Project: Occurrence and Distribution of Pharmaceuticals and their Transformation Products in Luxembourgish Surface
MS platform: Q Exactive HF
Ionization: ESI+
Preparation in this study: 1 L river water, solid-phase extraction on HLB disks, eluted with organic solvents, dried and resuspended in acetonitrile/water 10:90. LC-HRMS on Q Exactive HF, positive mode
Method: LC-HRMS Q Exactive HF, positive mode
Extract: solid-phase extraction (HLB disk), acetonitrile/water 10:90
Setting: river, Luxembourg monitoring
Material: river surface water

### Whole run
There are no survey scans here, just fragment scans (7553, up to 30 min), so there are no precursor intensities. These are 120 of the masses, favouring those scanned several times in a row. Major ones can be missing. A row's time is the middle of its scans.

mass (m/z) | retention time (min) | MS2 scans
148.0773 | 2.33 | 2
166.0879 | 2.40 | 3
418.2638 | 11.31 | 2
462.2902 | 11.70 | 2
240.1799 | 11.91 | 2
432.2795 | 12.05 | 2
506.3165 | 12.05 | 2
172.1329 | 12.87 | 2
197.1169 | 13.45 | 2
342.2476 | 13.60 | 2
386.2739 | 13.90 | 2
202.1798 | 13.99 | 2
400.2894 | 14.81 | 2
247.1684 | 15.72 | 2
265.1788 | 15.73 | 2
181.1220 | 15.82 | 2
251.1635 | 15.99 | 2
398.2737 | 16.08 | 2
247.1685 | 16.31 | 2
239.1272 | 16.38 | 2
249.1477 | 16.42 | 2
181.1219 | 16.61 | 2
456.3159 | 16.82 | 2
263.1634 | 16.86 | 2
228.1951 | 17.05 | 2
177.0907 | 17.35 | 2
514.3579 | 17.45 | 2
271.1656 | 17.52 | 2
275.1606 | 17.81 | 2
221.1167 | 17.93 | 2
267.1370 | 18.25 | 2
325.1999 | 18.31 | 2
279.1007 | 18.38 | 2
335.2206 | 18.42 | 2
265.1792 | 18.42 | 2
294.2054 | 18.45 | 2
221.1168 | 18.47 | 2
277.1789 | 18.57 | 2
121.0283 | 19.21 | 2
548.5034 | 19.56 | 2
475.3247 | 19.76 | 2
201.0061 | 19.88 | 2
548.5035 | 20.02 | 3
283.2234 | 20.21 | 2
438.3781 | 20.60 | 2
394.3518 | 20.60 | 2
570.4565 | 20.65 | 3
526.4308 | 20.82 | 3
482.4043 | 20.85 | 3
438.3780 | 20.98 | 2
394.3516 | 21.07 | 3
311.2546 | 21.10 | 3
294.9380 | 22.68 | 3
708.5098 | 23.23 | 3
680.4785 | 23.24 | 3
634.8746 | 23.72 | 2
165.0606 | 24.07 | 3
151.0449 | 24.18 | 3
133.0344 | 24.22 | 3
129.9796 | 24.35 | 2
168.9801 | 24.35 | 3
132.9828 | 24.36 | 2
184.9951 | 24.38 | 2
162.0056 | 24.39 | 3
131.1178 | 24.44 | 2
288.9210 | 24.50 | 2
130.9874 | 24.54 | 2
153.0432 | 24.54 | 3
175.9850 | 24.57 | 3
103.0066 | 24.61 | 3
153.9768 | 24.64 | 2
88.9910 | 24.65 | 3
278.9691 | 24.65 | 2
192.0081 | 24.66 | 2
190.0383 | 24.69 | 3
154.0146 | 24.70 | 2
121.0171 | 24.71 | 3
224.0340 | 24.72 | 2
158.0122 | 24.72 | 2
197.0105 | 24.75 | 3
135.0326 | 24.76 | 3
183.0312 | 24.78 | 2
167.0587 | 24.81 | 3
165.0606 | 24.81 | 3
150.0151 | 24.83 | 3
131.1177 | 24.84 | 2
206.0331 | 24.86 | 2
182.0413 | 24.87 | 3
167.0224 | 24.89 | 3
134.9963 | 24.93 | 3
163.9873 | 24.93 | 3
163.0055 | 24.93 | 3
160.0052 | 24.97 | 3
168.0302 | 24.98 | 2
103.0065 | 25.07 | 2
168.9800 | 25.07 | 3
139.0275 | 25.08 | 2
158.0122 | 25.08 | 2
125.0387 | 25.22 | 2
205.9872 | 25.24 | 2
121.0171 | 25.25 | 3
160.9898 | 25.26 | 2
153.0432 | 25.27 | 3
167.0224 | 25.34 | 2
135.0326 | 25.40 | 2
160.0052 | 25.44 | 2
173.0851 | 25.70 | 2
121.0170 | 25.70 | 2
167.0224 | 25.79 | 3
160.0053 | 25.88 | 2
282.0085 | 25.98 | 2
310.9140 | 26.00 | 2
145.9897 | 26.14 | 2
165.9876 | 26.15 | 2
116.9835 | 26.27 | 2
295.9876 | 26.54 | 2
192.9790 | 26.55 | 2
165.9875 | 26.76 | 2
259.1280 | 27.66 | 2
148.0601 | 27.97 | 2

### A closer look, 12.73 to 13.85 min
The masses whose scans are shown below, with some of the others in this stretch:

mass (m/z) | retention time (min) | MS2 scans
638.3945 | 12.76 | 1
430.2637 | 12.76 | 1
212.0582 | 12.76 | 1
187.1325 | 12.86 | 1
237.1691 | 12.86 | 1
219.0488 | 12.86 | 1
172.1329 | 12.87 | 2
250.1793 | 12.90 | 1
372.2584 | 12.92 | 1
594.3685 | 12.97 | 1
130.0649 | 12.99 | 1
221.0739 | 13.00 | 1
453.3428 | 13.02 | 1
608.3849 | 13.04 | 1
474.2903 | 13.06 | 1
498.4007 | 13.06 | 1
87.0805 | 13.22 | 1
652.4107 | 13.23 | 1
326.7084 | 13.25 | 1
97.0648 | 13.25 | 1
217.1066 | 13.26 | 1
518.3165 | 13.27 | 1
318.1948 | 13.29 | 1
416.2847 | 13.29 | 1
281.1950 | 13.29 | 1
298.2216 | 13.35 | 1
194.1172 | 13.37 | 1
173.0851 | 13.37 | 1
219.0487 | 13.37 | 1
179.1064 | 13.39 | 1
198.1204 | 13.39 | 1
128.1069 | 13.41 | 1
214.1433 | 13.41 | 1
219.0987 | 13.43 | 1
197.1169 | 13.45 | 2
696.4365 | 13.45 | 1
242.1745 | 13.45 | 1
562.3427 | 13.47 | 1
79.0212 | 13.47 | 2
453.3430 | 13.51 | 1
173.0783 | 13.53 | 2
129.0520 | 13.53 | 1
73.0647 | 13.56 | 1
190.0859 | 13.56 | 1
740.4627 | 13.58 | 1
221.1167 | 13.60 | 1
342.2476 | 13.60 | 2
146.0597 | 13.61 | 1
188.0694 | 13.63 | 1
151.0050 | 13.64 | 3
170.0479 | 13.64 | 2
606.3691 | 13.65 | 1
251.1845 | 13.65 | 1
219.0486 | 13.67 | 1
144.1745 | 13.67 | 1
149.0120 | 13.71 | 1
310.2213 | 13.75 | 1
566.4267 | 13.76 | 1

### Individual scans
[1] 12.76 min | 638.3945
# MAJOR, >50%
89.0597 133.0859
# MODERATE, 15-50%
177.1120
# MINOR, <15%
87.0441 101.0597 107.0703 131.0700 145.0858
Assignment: Fragment formulas: 177.1120 C8H17O4+, 133.0859 C6H13O3+, 89.0597 C4H9O2+. Likely formula C27H56O15 ([M+NH4]+, ion C27H60NO15+). (p = 0.96).
Chance of each structure for C27H56O15 [M+NH4]+: OCCOCCOCCOCCOCCOCCOCCOCCOCCOCCOCCOCOCCOCCO (11%); OCCOCCOCCOCCOCCOCCOCC(O)COCCOCCOCCOCCOCCOCCO (in silico) (10%); none of these (79%)

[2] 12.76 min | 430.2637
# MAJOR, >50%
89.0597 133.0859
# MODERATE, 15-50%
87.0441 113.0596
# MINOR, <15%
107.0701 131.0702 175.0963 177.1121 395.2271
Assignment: Fragments: 133.0859 C6H13O3+, 89.0597 C4H9O2+. Likely formula C18H36O10 ([M+NH4]+, ion C18H40NO10+). (p = 0.97).
Chance of each structure for C18H36O10 [M+NH4]+: O=C(O)CCCOCCOCCOCCOCCOCCOCCOCCO (in silico) (8%); COC(=O)CCOCCOCCOCCOCCOCCOCCOCCO (8%); O=CCOCCOCCOCCOCCOCCOCCOCCOCCO (in silico) (4%); none of these (80%)

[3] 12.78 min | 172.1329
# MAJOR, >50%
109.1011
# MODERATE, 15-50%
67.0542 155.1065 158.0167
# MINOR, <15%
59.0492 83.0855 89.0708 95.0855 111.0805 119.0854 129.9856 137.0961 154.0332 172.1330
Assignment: Fragment formulas: 155.1065 C9H15O2+, 137.0961 C9H13O+, 119.0854 C9H11+, 109.1011 C8H13+, 67.0542 C5H7+, 59.0492 C3H7O+. Ion formula C9H18NO2+; adduct and structure open. (p = 1.00)

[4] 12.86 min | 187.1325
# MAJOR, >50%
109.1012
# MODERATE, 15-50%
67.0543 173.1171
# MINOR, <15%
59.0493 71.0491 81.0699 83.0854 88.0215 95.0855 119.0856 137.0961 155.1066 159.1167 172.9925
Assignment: Assigned product ions: 109.1012 C8H13+, 67.0543 C5H7+. Likely formula C10H18O3 ([M+H]+, ion C10H19O3+). (p = 0.97).
Chance of each structure for C10H18O3 [M+H]+: Methyl 9-oxononanoate, COC(=O)CCCCCCCC=O (33%); none of these (67%)

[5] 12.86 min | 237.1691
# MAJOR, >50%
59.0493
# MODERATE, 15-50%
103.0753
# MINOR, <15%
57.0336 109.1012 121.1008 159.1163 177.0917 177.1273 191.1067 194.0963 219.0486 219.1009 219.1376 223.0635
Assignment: Peaks explained: 121.1008 C9H13+, 103.0753 C5H11O2+, 59.0493 C3H7O+, 57.0336 C3H5O+. Likely formula C11H24O5 ([M+H]+, ion C11H25O5+). (p = 0.91) Likely class: Organooxygen compounds.

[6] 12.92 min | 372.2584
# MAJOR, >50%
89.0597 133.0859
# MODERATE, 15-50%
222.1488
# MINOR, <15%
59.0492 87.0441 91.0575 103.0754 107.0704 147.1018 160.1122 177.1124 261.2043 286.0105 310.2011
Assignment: Fragment formulas: 177.1124 C8H17O4+, 160.1122 C11H14N+, 133.0859 C6H13O3+, 89.0597 C4H9O2+. Likely formula C16H34O8 ([M+NH4]+, ion C16H38NO8+). (p = 0.95).
Chance of each structure for C16H34O8 [M+NH4]+: COCCOCCOCCOCCOCCOCCOCCOC (8%); CC(O)COC(C)COCCOCCOCCOCCOCCO (in silico) (6%); OCCCOCCOCCOCCOCCOCCOCCCO (4%); none of these (82%)

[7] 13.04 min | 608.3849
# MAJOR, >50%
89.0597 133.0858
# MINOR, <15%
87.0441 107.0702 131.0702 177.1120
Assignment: Assigned ions: 177.1120 C8H17O4+, 133.0858 C6H13O3+, 89.0597 C4H9O2+, 87.0441 C4H7O2+. C26H54O14, [M+NH4]+: HO-PEG13-OH or an isomer (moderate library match). O(CCOCCOCCO)CCOCCOCCOCCOCCOCCOCCOCCOCCOCCO

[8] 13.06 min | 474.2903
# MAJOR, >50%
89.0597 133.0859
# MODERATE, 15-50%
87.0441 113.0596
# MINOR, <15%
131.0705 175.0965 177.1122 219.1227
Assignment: Fragments: 133.0859 C6H13O3+, 89.0597 C4H9O2+. Likely formula C20H40O11 ([M+NH4]+, ion C20H44NO11+). (p = 0.90).
Chance of each structure for C20H40O11 [M+NH4]+: O=C(O)CCCOCCOCCOCCOCCOCCOCCOCCOCCO (in silico) (7%); COC(=O)CCOCCOCCOCCOCCOCCOCCOCCOCCO (6%); none of these (87%)

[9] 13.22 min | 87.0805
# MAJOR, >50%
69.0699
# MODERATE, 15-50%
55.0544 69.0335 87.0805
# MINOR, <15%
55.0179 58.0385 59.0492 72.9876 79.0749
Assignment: Likely formula C5H10O ([M+H]+, ion C5H11O+). (p = 0.96). Likely class: Organooxygen compounds.
Chance of each structure for C5H10O [M+H]+: Pentanal, CCCCC=O (37%); Isovaleraldehyde, CC(C)CC=O (7%); 2-methylbutanal, CCC(C)C=O (6%); 2-methyl-3-buten-2-ol, C=CC(C)(C)O (5%); none of these (45%)

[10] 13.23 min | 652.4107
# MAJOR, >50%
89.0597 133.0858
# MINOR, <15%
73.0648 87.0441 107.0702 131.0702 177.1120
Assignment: Peaks explained: 177.1120 C8H17O4+, 133.0858 C6H13O3+, 131.0702 C6H11O3+, 89.0597 C4H9O2+, 87.0441 C4H7O2+, 73.0648 C4H9O+. C28H58O15, [M+NH4]+: HO-PEG14-OH or an isomer (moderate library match). C(COCCOCCOCCO)OCCOCCOCCOCCOCCOCCOCCOCCOCCOCCO

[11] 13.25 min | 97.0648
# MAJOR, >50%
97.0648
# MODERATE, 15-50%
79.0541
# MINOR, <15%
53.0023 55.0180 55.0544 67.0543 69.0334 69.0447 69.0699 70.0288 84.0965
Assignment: Assigned ions: 79.0541 C6H7+, 69.0699 C5H9+. Likely formula C6H8O ([M+H]+, ion C6H9O+). (p = 0.85).
Chance of each structure for C6H8O [M+H]+: 2-cyclohexen-1-one, O=C1C=CCCC1 (25%); 3-methyl-2-cyclopenten-1-one, CC1=CC(=O)CC1 (11%); CC1=CCCC1=O (6%); none of these (58%)

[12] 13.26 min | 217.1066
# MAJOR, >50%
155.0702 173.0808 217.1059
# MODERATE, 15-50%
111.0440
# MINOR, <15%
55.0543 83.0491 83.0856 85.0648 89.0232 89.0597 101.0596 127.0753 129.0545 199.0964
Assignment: Assigned ions: 199.0964 C10H15O4+, 173.0808 C8H13O4+, 155.0702 C8H11O3+, 129.0545 C6H9O3+, 111.0440 C6H7O2+, 89.0597 C4H9O2+. Ion formula C10H17O5+; adduct and structure open. (p = 0.99)

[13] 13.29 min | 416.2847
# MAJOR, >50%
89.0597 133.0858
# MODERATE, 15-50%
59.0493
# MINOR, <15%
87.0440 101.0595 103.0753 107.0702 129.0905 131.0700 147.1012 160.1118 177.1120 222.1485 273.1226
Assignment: Peaks explained: 133.0858 C6H13O3+, 89.0597 C4H9O2+, 59.0493 C3H7O+. Likely formula C18H38O9 ([M+NH4]+, ion C18H42NO9+). (p = 0.97). Likely class: Organooxygen compounds.
Chance of each structure for C18H38O9 [M+NH4]+: CC(O)COC(C)COCCOCCOCCOCCOCCOCCO (in silico) (13%); COCCOCCOCCOCCOCCOCCOCCOCCCO (5%); COCCOCCOCCOCCOCCOCCOCCOCCOC (5%); CC(CO)OCC(C)OCCOCCOCCOCCOCCOCCO (in silico) (3%); none of these (74%)

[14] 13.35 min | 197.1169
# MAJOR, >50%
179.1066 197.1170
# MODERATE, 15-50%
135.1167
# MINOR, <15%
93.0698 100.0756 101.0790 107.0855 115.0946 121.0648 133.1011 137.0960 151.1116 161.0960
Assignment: Assigned product ions: 179.1066 C11H15O2+, 135.1167 C10H15+. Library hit: Loliolide; C11H16O3; [M+H]+; C12=CC(=O)OC1(C)CC(O)CC2(C)C. Belongs to Organoheterocyclic compounds / Benzofurans.

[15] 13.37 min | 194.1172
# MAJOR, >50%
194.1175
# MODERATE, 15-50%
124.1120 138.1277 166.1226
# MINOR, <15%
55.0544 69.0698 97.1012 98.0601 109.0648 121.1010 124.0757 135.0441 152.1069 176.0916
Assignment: Fragments: 166.1226 C10H16NO+, 152.1069 C9H14NO+, 138.1277 C9H16N+, 124.1120 C8H14N+. Ion formula C11H16NO2+; adduct and structure open. (p = 0.92)

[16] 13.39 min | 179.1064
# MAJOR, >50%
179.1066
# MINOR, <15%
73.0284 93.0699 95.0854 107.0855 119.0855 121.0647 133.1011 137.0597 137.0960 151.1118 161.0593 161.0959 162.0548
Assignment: Comes out with scan 14, and together they fit one molecule, C11H16O3, as [M+H]+ there and [M+H-H2O]+ here. So this ion is probably C11H15O2+.

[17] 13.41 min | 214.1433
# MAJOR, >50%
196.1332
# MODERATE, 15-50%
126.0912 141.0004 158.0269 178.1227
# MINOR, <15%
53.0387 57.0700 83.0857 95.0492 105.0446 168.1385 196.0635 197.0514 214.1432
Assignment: Peaks explained: 196.1332 C11H18NO2+, 178.1227 C11H16NO+. Ion formula C11H20NO3+; adduct and structure open. (p = 1.00)

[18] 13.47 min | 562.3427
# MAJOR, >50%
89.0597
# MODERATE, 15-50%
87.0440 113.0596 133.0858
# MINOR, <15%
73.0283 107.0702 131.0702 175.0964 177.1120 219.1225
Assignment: Assigned product ions: 133.0858 C6H13O3+, 113.0596 C6H9O2+, 89.0597 C4H9O2+, 87.0440 C4H7O2+. Likely formula C24H48O13 ([M+NH4]+, ion C24H52NO13+). (p = 0.94).
Chance of each structure for C24H48O13 [M+NH4]+: COC(=O)CCOCCOCCOCCOCCOCCOCCOCCOCCOCCOCCO (40%); O=C(O)CCCOCCOCCOCCOCCOCCOCCOCCOCCOCCOCCO (in silico) (4%); none of these (56%)

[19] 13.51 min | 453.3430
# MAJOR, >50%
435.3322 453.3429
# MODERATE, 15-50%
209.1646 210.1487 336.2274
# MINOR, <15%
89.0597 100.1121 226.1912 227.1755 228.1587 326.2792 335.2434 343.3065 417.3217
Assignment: Peaks explained: 435.3322 C24H43N4O3+, 210.1487 C12H20NO2+, 209.1646 C12H21N2O+. Ion formula C24H45N4O4+; adduct and structure open. (p = 1.00) Likely class: Lactams.

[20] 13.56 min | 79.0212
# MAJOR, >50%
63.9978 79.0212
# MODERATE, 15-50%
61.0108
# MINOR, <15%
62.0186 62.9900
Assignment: Losses from the precursor: H2O to 61.0108. [M+H]+ of C2H6OS: Dimethyl sulfoxide, C[S+](C)[O-]. (p = 0.90).
Chance of each structure for C2H6OS [M+H]+: Dimethyl sulfoxide, C[S+](C)[O-] (90%); none of these (10%)

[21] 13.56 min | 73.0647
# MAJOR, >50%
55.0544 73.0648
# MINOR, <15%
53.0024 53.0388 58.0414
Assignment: Losses from the precursor: H2O to 55.0544. Likely formula C4H8O ([M+H]+, ion C4H9O+). (p = 0.95).
Chance of each structure for C4H8O [M+H]+: Butanone, CCC(C)=O (47%); 2-methylpropanal, CC(C)C=O (11%); none of these (42%)

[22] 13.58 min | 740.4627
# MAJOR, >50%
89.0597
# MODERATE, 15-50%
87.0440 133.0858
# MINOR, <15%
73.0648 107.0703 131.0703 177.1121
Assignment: Assigned ions: 133.0858 C6H13O3+, 89.0597 C4H9O2+. [M+NH4]+ of C32H66O17, probably HO-PEG16-OH, OCCOCCOCCOCCOCCOCCOCCOCCOCCOCCOCCOCCOCCOCCOCCOCCO. (p = 0.84). Likely class: Organooxygen compounds.
Chance of each structure for C32H66O17 [M+NH4]+: HO-PEG16-OH, OCCOCCOCCOCCOCCOCCOCCOCCOCCOCCOCCOCCOCCOCCOCCOCCO (84%); none of these (16%)

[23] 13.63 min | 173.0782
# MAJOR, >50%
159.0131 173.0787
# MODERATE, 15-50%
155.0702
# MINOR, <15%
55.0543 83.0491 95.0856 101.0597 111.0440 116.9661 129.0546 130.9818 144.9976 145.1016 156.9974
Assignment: Ion formula probably C6H14NaO4+. This spectrum alone may not be enough to confirm it.

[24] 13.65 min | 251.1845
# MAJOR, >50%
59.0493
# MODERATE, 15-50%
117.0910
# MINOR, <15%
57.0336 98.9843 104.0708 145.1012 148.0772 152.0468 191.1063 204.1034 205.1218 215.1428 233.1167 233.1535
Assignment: Fragments: 117.0910 C6H13O2+, 59.0493 C3H7O+, 57.0336 C3H5O+. Tentatively Tetrapropylene glycol, CC(O)COC(C)COC(C)COC(C)CO (C12H26O5, [M+H]+). (p = 0.68). Likely class: Organooxygen compounds.
Chance of each structure for C12H26O5 [M+H]+: Tetrapropylene glycol, CC(O)COC(C)COC(C)COC(C)CO (68%); CC(O)COC(C)COCC(C)OCC(C)O (4%); 1-[2-[2-(2-hydroxypropoxy)propoxy]propoxy]propan-2-ol, CC(O)COCC(C)OCC(C)OCC(C)O (3%); none of these (25%)

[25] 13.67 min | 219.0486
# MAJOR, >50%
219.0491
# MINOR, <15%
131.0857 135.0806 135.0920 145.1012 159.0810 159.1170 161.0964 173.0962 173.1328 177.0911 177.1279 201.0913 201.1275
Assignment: Ion formula probably C12H11O2S+. This spectrum alone may not be enough to confirm it.

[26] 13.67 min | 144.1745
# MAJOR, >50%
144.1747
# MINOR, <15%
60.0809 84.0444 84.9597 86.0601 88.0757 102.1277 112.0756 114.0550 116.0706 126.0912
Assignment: Losses from the precursor: C3H6 to 102.1277. Assigned product ions: 102.1277 C6H16N+, 60.0809 C3H10N+. [M+H]+ of C9H21N, probably Tripropylamine, CCCN(CCC)CCC.

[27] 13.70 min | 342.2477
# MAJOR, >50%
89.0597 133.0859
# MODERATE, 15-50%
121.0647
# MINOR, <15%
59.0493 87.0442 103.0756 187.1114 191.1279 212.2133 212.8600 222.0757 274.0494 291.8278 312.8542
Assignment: Fragments: 133.0859 C6H13O3+, 121.0647 C8H9O+, 89.0597 C4H9O2+, 59.0493 C3H7O+. Likely formula C15H32O7 ([M+NH4]+, ion C15H36NO7+). (p = 0.88).
Chance of each structure for C15H32O7 [M+NH4]+: CC(CO)OCC(C)OCC(C)OCCOCCOCCO (in silico) (6%); CC(O)COC(C)COC(C)COCCOCCOCCO (in silico) (6%); CCOCCOCCOCCOCCOCCOCCOC (6%); none of these (82%)

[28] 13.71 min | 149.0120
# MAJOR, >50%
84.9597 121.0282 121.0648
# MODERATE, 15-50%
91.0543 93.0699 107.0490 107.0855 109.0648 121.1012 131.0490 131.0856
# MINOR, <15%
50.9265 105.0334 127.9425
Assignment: No confident formula. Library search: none.

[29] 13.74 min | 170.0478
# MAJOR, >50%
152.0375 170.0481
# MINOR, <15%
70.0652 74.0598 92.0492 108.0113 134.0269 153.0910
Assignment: Losses from the precursor: H2O to 152.0375. Fragment formulas: 152.0375 C4H10NO3S+, 134.0269 C4H8NO2S+, 108.0113 C2H6NO2S+, 70.0652 C4H8N+. Tentatively 2-(2-hydroxyethylamino)ethanesulfonic acid, O=S(=O)(O)CCNCCO (C4H11NO4S, [M+H]+). (p = 0.58). Likely class: Organic sulfonic acids and derivatives.
Chance of each structure for C4H11NO4S [M+H]+: 2-(2-hydroxyethylamino)ethanesulfonic acid, O=S(=O)(O)CCNCCO (58%); none of these (42%)

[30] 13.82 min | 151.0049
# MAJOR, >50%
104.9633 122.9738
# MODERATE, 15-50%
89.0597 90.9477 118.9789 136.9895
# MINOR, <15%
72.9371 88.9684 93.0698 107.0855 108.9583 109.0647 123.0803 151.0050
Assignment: Reads as inorganic or metal-containing ion. (p = 0.80)

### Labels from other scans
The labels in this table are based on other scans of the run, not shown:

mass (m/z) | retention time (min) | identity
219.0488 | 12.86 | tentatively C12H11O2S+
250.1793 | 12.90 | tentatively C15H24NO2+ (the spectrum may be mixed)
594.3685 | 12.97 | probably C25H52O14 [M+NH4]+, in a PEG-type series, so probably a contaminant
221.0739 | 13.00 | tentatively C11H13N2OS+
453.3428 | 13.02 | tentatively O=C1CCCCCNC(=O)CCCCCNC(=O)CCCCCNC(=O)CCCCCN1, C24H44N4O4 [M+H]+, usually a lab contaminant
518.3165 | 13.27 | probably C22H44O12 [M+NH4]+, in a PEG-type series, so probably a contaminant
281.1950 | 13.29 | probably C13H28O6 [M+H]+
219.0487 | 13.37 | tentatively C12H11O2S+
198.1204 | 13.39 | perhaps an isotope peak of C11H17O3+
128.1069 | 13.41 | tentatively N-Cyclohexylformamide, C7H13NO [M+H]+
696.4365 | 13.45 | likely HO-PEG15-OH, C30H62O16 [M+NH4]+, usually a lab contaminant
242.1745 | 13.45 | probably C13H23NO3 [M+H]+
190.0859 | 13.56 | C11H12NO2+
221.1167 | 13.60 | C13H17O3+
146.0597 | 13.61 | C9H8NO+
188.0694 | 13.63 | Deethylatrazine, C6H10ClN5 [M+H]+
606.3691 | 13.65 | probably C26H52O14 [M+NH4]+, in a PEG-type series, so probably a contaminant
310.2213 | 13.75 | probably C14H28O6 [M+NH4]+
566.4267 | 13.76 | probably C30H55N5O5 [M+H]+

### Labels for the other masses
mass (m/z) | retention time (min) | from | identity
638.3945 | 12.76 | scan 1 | probably C27H56O15 [M+NH4]+, in a PEG-type series, so probably a contaminant
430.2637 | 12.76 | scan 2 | probably C18H36O10 [M+NH4]+, in a PEG-type series, so probably a contaminant
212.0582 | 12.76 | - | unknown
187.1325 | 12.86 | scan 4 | probably C10H18O3 [M+H]+
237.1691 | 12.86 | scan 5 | probably C11H24O5 [M+H]+
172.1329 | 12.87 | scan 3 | C9H18NO2+
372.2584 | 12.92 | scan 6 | probably C16H34O8 [M+NH4]+
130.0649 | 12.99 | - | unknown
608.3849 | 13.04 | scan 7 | tentatively HO-PEG13-OH or an isomer, C26H54O14 [M+NH4]+, usually a lab contaminant
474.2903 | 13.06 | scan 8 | probably C20H40O11 [M+NH4]+, in a PEG-type series, so probably a contaminant
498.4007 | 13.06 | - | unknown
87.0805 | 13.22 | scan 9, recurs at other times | probably C5H10O [M+H]+ (perhaps background, or a peak's tail)
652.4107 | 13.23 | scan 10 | tentatively HO-PEG14-OH or an isomer, C28H58O15 [M+NH4]+, usually a lab contaminant
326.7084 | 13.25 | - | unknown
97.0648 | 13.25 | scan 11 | probably C6H8O [M+H]+
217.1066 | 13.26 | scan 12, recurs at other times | C10H17O5+ (perhaps background, or a peak's tail)
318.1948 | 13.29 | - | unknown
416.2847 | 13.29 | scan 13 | probably C18H38O9 [M+NH4]+
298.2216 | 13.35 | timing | probably [M+NH4]+ of the molecule that gives 281.1950 (C13H28O6)
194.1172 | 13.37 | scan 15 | C11H16NO2+
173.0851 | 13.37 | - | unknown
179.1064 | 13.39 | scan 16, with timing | probably [M+H-H2O]+ of the molecule that gives 197.1169 (putatively Loliolide)
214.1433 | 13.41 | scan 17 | C11H20NO3+
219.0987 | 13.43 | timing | probably [M+Na]+ of the molecule that gives 197.1169 (putatively Loliolide)
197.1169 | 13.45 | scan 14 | putatively Loliolide, C11H16O3 [M+H]+
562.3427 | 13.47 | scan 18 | probably C24H48O13 [M+NH4]+, in a PEG-type series, so probably a contaminant
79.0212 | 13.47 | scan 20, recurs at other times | Dimethyl sulfoxide, C2H6OS [M+H]+, usually a lab contaminant (perhaps background, or a peak's tail)
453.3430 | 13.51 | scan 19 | C24H45N4O4+
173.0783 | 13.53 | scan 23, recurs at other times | tentatively C6H14NaO4+ (perhaps background, or a peak's tail)
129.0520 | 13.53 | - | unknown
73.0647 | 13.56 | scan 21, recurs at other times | probably C4H8O [M+H]+ (perhaps background, or a peak's tail)
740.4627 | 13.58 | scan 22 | likely HO-PEG16-OH, C32H66O17 [M+NH4]+, usually a lab contaminant
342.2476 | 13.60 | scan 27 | probably C15H32O7 [M+NH4]+, in a PEG-type series, so probably a contaminant
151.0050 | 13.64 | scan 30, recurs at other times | probably an inorganic or metal-containing ion (perhaps background, or a peak's tail)
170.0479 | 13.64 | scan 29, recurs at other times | tentatively 2-(2-hydroxyethylamino)ethanesulfonic acid, C4H11NO4S [M+H]+ (perhaps background, or a peak's tail)
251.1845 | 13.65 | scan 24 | tentatively Tetrapropylene glycol, C12H26O5 [M+H]+, usually a lab contaminant
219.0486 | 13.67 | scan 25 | tentatively C12H11O2S+
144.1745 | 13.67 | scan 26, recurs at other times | likely Tripropylamine, C9H21N [M+H]+, usually a lab contaminant (perhaps background, or a peak's tail)
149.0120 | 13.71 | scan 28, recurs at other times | unknown (perhaps background, or a peak's tail)

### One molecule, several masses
- At 13.29 min, 2 masses probably come from one molecule, C13H28O6: 281.1950 [M+H]+ and 298.2216 [M+NH4]+.
- At 13.45 min, 3 masses probably come from one molecule, putatively Loliolide (C11H16O3): 197.1169 [M+H]+, 219.0987 [M+Na]+ and 179.1064 [M+H-H2O]+.